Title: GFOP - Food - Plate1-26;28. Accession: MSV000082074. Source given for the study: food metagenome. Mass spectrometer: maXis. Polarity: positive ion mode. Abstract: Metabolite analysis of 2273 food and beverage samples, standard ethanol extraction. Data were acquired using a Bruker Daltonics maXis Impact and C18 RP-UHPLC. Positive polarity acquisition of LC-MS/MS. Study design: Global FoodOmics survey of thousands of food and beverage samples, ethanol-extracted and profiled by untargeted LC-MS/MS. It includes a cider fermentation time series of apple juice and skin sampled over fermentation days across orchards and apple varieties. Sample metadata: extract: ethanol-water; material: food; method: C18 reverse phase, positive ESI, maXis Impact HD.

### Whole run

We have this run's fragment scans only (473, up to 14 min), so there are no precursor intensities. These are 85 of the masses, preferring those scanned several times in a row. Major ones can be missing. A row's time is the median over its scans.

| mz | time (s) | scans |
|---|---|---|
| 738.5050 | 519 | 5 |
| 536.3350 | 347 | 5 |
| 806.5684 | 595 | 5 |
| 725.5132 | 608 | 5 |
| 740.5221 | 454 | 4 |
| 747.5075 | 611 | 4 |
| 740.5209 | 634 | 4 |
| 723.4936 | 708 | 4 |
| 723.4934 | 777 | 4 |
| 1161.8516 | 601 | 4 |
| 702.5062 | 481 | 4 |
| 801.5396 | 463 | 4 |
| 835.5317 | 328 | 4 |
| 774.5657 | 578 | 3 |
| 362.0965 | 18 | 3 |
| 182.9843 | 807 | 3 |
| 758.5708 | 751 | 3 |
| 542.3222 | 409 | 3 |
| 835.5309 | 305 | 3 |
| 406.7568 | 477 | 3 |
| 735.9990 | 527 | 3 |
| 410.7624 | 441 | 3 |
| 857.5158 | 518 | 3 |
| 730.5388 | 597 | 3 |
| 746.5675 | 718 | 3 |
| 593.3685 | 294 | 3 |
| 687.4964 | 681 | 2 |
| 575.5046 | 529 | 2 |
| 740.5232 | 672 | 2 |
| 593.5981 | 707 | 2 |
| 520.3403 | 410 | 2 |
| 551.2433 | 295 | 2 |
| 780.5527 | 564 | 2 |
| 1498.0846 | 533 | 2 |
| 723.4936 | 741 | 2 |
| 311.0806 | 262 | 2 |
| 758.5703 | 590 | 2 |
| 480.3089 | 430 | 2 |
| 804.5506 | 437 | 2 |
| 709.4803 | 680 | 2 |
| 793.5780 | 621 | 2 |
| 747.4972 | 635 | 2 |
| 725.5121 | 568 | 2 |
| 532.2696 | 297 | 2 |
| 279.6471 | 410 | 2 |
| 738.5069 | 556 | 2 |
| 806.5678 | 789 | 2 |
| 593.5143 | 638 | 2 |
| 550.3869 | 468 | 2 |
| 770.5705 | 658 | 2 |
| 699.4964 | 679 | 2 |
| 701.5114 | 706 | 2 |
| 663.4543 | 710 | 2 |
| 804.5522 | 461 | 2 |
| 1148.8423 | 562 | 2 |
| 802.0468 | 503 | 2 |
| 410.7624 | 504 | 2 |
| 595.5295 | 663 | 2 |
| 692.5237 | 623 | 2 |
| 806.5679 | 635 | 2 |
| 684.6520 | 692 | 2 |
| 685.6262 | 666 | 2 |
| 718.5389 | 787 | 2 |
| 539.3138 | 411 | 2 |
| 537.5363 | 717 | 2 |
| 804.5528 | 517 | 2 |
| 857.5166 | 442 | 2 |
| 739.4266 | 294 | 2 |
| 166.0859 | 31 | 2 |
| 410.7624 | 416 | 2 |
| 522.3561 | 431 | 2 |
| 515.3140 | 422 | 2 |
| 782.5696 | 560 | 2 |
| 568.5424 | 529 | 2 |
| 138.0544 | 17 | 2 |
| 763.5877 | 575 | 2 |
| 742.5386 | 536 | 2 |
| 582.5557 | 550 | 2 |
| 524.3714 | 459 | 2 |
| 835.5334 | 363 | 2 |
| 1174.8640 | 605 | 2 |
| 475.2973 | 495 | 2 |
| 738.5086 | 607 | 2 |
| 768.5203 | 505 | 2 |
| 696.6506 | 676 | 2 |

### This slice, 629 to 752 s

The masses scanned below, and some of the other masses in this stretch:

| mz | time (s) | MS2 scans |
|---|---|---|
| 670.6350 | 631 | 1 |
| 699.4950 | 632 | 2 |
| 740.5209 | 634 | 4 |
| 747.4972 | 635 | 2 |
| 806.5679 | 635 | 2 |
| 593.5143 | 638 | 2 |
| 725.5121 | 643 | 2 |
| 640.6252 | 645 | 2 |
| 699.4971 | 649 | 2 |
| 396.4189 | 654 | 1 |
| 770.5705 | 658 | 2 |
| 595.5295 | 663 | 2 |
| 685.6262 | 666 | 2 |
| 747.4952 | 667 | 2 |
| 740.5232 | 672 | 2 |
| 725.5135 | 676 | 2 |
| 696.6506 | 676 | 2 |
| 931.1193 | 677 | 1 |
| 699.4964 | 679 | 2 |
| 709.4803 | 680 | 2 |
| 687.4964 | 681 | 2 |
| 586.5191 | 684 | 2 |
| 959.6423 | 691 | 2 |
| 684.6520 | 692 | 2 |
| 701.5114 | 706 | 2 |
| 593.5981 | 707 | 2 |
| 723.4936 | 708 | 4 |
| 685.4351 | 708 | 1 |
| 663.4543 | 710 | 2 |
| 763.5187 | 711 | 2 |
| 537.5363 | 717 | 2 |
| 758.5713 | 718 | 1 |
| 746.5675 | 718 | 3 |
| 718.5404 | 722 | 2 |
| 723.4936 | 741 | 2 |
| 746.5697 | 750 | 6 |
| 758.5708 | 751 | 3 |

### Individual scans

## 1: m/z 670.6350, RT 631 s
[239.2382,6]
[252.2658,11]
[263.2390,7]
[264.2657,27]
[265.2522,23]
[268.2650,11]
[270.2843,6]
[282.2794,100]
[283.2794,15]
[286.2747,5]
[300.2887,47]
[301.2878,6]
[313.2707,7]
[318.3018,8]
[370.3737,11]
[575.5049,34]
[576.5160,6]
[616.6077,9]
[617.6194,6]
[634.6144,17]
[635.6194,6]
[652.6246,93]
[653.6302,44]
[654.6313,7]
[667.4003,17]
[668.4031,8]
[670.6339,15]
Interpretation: C41H84NO5+; most likely C41H83NO5 as [M+H]+. No structure assigned. A better scan would help confirm this.
Annotated peaks: m/z 265.2522 C18H33O+ | m/z 282.2794 C18H36NO+ | m/z 286.2747 C17H36NO2+ | m/z 300.2887 C18H38NO2+ | m/z 301.2878 C22H37+ | m/z 634.6144 C41H80NO3+ | m/z 652.6246 C41H82NO4+ | m/z 670.6339 precursor

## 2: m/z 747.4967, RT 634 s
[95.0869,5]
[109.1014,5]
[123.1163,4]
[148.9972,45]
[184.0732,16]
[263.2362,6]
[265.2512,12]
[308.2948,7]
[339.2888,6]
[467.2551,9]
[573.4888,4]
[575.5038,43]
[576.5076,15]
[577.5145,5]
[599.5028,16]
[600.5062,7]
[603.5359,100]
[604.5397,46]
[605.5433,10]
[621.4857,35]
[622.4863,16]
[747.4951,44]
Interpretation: C41H73NaO8P+; most likely C41H73O8P as [M+Na]+. No structure assigned.
Annotated peaks: m/z 109.1014 C8H13+ | m/z 123.1163 C9H15+ | m/z 148.9972 C2H7NaO4P+ | m/z 263.2362 C18H31O+ | m/z 339.2888 C21H39O3+ | m/z 573.4888 C37H65O4+ | m/z 575.5038 C37H67O4+ | m/z 603.5359 C39H71O4+ | m/z 747.4951 precursor

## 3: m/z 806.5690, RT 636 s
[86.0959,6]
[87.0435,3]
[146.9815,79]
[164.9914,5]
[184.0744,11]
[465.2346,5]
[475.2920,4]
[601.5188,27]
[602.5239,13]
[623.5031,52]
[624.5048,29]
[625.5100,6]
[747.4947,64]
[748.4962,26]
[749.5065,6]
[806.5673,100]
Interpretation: Tentative composition C44H82NNaO8P+.
Annotated peaks: m/z 86.0959 C5H12N+ | m/z 87.0435 C4H7O2+ | m/z 146.9815 C2H5NaO4P+ | m/z 164.9914 C2H7NaO5P+ | m/z 465.2346 C23H39NaO6P+ | m/z 475.2920 C26H45NaO4P+ | m/z 624.5048 C35H72NNaO4P+ | m/z 747.4947 C41H73NaO8P+ | m/z 749.5065 C41H75NaO8P+ | m/z 806.5673 precursor

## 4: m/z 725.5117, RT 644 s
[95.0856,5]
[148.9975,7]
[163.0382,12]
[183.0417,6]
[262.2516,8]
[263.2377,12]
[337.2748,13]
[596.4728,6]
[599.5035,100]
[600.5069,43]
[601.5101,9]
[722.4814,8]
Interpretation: C41H74O8P+; most likely C41H73O8P as [M+H]+. No structure assigned.
Annotated peaks: m/z 95.0856 C7H11+ | m/z 163.0382 C9H7O3+ | m/z 183.0417 C5H12O5P+ | m/z 263.2377 C18H31O+ | m/z 337.2748 C21H37O3+ | m/z 599.5035 C39H67O4+

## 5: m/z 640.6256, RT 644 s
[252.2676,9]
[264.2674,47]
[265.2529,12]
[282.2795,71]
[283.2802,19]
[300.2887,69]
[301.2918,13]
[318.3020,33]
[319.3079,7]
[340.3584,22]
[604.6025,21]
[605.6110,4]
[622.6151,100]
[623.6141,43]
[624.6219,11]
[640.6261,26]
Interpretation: Likely the lipid Cer 40:0;O3 (C40H81NO4, [M+H]+).
Annotated peaks: m/z 252.2676 C17H34N+ | m/z 264.2674 C18H34N+ | m/z 265.2529 C18H33O+ | m/z 282.2795 C18H36NO+ | m/z 300.2887 C18H38NO2+ | m/z 340.3584 C22H46NO+ | m/z 604.6025 C40H78NO2+ | m/z 622.6151 C40H80NO3+ | m/z 640.6261 precursor

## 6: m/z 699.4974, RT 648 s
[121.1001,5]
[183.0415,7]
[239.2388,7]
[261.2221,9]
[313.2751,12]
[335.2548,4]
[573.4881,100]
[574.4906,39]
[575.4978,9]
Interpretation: Tentatively CCC=CCC=CCC=CCCCCCCCC(=O)OC(COC(=O)CCCCCCCCCCCCCCC)COP(=O)(O)OCC or a related isomer (C39H71O8P, [M+H]+).
Annotated peaks: m/z 121.1001 C9H13+ | m/z 183.0415 C5H12O5P+ | m/z 261.2221 C18H29O+ | m/z 573.4881 C37H65O4+

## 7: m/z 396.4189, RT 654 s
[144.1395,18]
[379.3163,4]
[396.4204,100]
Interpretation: Composition C26H54NO+; not identified further. A better scan would help confirm this.

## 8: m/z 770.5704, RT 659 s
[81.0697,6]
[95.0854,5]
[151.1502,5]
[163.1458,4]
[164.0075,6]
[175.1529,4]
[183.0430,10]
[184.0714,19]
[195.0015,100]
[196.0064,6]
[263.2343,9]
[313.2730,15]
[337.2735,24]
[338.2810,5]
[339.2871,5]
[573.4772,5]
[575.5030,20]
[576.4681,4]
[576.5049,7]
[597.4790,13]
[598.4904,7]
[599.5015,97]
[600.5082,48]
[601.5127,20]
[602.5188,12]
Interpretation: Tentative composition C43H81NO8P+.
Annotated peaks: m/z 81.0697 C6H9+ | m/z 95.0854 C7H11+ | m/z 183.0430 C12H7O2+ | m/z 313.2730 C19H37O3+ | m/z 337.2735 C21H37O3+ | m/z 338.2810 C17H41NO3P+ | m/z 339.2871 C21H39O3+ | m/z 575.5030 C37H67O4+ | m/z 599.5015 C39H67O4+ | m/z 600.5082 C35H71NO4P+

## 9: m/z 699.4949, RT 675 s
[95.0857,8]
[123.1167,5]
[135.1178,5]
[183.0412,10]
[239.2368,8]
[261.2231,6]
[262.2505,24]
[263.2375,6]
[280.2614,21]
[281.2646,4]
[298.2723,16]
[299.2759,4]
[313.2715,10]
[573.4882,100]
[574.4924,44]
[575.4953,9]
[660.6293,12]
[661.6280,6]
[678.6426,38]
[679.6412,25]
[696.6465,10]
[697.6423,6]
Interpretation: C39H72O8P+; most likely C39H71O8P as [M+H]+. No structure assigned.
Annotated peaks: m/z 95.0857 C7H11+ | m/z 123.1167 C9H15+ | m/z 183.0412 C5H12O5P+ | m/z 239.2368 C16H31O+ | m/z 263.2375 C18H31O+ | m/z 313.2715 C19H37O3+ | m/z 573.4882 C37H65O4+
Structure candidates for C39H71O8P [M+H]+, most likely first: CCCCCC=CCC=CCCCCCCCC(=O)OC(COC(=O)CCCCCCCC=CCCCCCC)COP(=O)(O)OCC, p=19% | CCC=CCC=CCC=CCCCCCCCCCC(=O)OC(COC(=O)CCCCCCCCCCCCC)COP(=O)(O)OCC, p=12% | CCCCC=CCC=CCCCCCCCC(=O)OC(COC(=O)CCCCCCCC=CCCCCCCC)COP(=O)(O)OCC, p=7% | CCCC=CCC=CCCCCCCCC(=O)OC(COC(=O)CCCCCCCC=CCCCCCCCC)COP(=O)(O)OCC, p=7% | CCCC=CCCCCCCCC(=O)OCC(COP(=O)(O)OCC)OC(=O)CCCCCCCCCC=CCC=CCCCCCC, p=6% | other, p=49%

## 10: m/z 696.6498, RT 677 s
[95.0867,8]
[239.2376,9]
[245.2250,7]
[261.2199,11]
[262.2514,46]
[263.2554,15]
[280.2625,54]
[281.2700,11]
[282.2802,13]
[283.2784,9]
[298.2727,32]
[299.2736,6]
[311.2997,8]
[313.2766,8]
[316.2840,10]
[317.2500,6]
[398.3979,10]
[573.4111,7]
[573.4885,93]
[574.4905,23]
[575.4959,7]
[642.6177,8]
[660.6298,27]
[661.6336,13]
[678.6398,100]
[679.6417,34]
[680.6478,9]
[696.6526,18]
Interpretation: C43H86NO5+; most likely C43H85NO5 as [M+H]+. No structure assigned.
Annotated peaks: m/z 239.2376 C16H31O+ | m/z 245.2250 C18H29+ | m/z 261.2199 C18H29O+ | m/z 262.2514 C18H32N+ | m/z 280.2625 C18H34NO+ | m/z 282.2802 C18H36NO+ | m/z 298.2727 C18H36NO2+ | m/z 316.2840 C18H38NO3+ | m/z 398.3979 C25H52NO2+ | m/z 642.6177 C43H80NO2+ | m/z 660.6298 C43H82NO3+ | m/z 678.6398 C43H84NO4+ | m/z 696.6526 precursor

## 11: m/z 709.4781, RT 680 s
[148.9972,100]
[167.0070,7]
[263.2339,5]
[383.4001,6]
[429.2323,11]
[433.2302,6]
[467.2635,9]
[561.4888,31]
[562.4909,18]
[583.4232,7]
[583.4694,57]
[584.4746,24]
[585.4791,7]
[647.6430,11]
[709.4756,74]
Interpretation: C38H71NaO8P+; most likely C38H71O8P as [M+Na]+. No structure assigned. Likely class: Glycerophospholipids.
Annotated peaks: m/z 148.9972 C2H7NaO4P+ | m/z 167.0070 C2H9NaO5P+ | m/z 263.2339 C16H32NaO+ | m/z 433.2302 C19H39NaO7P+ | m/z 561.4888 C36H65O4+ | m/z 709.4756 precursor
Structure candidates for C38H71O8P [M+Na]+, most likely first: CCCCCC=CCC=CCCCCCCCC(=O)OC(COC(=O)CCCCCCCCCCCCCC)COP(=O)(O)OCC, p=19% | CCCCC=CCC=CCCCCCCCC(=O)OC(COC(=O)CCCCCCCCCCCCCCC)COP(=O)(O)OCC, p=14% | CCCC=CCC=CCCCCCCCC(=O)OC(COC(=O)CCCCCCCCCCCCCCCC)COP(=O)(O)OCC, p=6% | CCCCC=CCCCCCCCC(=O)OCC(COP(=O)(O)OCC)OC(=O)CCCCCCCC=CCCCCCCCCC, p=5% | CCCC=CCCCCCCCC(=O)OCC(COP(=O)(O)OCC)OC(=O)CCCCCCCCCC=CCCCCCCCC, p=3% | other, p=53%

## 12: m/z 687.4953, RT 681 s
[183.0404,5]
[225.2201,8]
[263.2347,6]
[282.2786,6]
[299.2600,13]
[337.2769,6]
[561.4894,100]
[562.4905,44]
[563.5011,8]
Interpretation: Appears at about the same time as scan 11, and together they fit one molecule, C38H71O8P, as [M+Na]+ there and [M+H]+ here. Tentatively CCCCCC=CCC=CCCCCCCCCCC(=O)OC(COC(=O)CCCCCCCCCCCC)COP(=O)(O)OCC or a related isomer (C38H71O8P, [M+H]+). Another ion of the same compound would help confirm this.
Annotated peaks: m/z 183.0404 C5H12O5P+ | m/z 225.2201 C15H29O+ | m/z 561.4894 C36H65O4+ | m/z 563.5011 C36H67O4+

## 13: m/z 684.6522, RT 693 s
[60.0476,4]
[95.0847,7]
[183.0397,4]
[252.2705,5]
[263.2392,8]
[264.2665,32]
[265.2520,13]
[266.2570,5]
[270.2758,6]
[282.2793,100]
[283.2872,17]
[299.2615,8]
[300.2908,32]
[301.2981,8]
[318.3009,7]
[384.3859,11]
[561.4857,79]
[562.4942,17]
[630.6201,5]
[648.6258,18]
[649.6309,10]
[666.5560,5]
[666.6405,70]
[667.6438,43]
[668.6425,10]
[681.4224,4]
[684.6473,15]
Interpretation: C42H86NO5+; most likely C42H85NO5 as [M+H]+. No structure assigned.
Annotated peaks: m/z 95.0847 C7H11+ | m/z 264.2665 C18H34N+ | m/z 265.2520 C18H33O+ | m/z 282.2793 C18H36NO+ | m/z 300.2908 C18H38NO2+ | m/z 318.3009 C18H40NO3+ | m/z 630.6201 C42H80NO2+ | m/z 648.6258 C42H82NO3+ | m/z 666.6405 C42H84NO4+ | m/z 684.6473 precursor

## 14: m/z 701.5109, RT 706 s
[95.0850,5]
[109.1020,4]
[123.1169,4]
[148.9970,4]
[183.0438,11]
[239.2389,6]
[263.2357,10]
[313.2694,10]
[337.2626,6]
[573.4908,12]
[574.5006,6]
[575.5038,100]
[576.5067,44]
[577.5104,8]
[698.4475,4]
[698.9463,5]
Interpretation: Tentatively 1-palmitoyl-2-linoleoyl-glycero-3-phosphoethanol, CCCCCC=CCC=CCCCCCCCC(=O)OC(COC(=O)CCCCCCCCCCCCCCC)COP(=O)(O)OCC or a related isomer (C39H73O8P, [M+H]+). Likely class: Glycerophospholipids.
Annotated peaks: m/z 95.0850 C7H11+ | m/z 123.1169 C9H15+ | m/z 183.0438 C12H7O2+ | m/z 263.2357 C18H31O+ | m/z 575.5038 C37H67O4+

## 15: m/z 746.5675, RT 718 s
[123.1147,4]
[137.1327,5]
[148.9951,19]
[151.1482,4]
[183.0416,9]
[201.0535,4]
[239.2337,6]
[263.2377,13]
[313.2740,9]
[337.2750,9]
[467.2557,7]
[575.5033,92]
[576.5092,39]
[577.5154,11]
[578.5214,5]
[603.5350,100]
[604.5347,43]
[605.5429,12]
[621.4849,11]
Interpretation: Tentative composition C41H81NO8P+.
Annotated peaks: m/z 137.1327 C10H17+ | m/z 151.1482 C11H19+ | m/z 183.0416 C5H12O5P+ | m/z 201.0535 C12H9O3+ | m/z 263.2377 C18H31O+ | m/z 313.2740 C19H37O3+ | m/z 575.5033 C37H67O4+ | m/z 603.5350 C39H71O4+ | m/z 621.4849 C34H70O7P+

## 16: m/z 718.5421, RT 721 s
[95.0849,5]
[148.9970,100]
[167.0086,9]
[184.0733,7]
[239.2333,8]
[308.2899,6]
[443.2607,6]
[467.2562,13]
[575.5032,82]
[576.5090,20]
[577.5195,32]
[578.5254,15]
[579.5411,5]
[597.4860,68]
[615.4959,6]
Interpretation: Composition C39H77NO8P+; not identified further.
Annotated peaks: m/z 95.0849 C7H11+ | m/z 575.5032 C37H67O4+ | m/z 577.5195 C37H69O4+ | m/z 597.4860 C32H70O7P+ | m/z 615.4959 C39H67O5+

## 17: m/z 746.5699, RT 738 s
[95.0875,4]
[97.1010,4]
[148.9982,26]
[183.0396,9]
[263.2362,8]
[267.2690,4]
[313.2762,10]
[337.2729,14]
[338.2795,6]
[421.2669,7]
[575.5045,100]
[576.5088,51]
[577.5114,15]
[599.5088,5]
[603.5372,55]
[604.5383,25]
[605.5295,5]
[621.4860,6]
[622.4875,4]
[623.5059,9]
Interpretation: Tentative composition C41H81NO8P+.
Annotated peaks: m/z 97.1010 C7H13+ | m/z 263.2362 C18H31O+ | m/z 267.2690 C18H35O+ | m/z 313.2762 C22H35N+• | m/z 337.2729 C21H37O3+ | m/z 338.2795 C17H41NO3P+ | m/z 575.5045 C37H67O4+ | m/z 576.5088 C33H71NO4P+ | m/z 603.5372 C39H71O4+ | m/z 621.4860 C34H70O7P+

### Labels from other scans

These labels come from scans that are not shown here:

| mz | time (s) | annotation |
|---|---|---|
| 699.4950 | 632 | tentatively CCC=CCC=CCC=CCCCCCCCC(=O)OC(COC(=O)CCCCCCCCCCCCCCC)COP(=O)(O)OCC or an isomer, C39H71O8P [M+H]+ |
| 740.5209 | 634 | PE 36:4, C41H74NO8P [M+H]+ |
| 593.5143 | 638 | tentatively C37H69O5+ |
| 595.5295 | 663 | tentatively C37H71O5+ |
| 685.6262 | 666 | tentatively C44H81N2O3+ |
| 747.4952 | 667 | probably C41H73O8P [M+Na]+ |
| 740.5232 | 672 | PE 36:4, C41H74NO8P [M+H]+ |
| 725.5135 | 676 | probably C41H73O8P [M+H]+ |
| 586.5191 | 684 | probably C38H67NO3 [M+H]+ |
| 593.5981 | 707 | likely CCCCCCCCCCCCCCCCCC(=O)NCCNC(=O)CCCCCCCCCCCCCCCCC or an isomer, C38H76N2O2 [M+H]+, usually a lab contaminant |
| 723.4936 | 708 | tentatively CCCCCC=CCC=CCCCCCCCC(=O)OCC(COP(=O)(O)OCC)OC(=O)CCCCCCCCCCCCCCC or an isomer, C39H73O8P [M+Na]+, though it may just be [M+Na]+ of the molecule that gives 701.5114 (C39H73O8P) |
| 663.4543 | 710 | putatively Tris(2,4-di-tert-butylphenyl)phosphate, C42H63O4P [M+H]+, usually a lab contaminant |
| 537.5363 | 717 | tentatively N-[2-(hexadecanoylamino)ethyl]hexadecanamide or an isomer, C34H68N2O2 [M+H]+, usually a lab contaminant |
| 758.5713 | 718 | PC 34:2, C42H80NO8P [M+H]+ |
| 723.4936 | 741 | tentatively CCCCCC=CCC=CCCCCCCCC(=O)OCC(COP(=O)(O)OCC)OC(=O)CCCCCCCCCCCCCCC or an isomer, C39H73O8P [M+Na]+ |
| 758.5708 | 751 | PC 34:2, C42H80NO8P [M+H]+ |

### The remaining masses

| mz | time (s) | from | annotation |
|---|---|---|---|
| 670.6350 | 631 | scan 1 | probably C41H83NO5 [M+H]+ |
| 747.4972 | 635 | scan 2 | probably C41H73O8P [M+Na]+ |
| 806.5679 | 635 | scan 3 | tentatively C44H82NNaO8P+ |
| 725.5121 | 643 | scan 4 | probably C41H73O8P [M+H]+ |
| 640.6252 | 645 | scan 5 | likely Cer 40:0;O3, C40H81NO4 [M+H]+ |
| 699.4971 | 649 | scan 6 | tentatively CCC=CCC=CCC=CCCCCCCCC(=O)OC(COC(=O)CCCCCCCCCCCCCCC)COP(=O)(O)OCC or an isomer, C39H71O8P [M+H]+ |
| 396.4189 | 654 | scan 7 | probably C26H54NO+ |
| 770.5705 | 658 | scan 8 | tentatively C43H81NO8P+ |
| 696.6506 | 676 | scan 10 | probably C43H85NO5 [M+H]+ |
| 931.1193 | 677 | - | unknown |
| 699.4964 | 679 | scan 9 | probably C39H71O8P [M+H]+ |
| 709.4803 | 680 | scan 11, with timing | probably [M+Na]+ of the molecule that gives 687.4964 (C38H71O8P) |
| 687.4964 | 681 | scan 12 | tentatively CCCCCC=CCC=CCCCCCCCCCC(=O)OC(COC(=O)CCCCCCCCCCCC)COP(=O)(O)OCC or an isomer, C38H71O8P [M+H]+ |
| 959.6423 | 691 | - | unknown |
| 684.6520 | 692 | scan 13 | probably C42H85NO5 [M+H]+ |
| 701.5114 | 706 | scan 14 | tentatively 1-palmitoyl-2-linoleoyl-glycero-3-phosphoethanol or an isomer, C39H73O8P [M+H]+ |
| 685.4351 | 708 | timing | probably [M+Na]+ of the molecule that gives 663.4543 (putatively Tris(2,4-di-tert-butylphenyl)phosphate), usually a lab contaminant |
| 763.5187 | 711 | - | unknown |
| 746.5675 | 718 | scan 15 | tentatively C41H81NO8P+ |
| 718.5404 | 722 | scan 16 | C39H77NO8P+ |
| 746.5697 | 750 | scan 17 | tentatively C41H81NO8P+ |

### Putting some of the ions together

- At 681 s, 2 masses probably come from one molecule, tentatively CCCCCC=CCC=CCCCCCCCCCC(=O)OC(COC(=O)CCCCCCCCCCCC)COP(=O)(O)OCC or an isomer (C38H71O8P): 687.4964 [M+H]+ and 709.4803 [M+Na]+.
- At 710 s, 2 masses probably come from one molecule, putatively Tris(2,4-di-tert-butylphenyl)phosphate (C42H63O4P), usually a lab contaminant: 663.4543 [M+H]+ and 685.4351 [M+Na]+.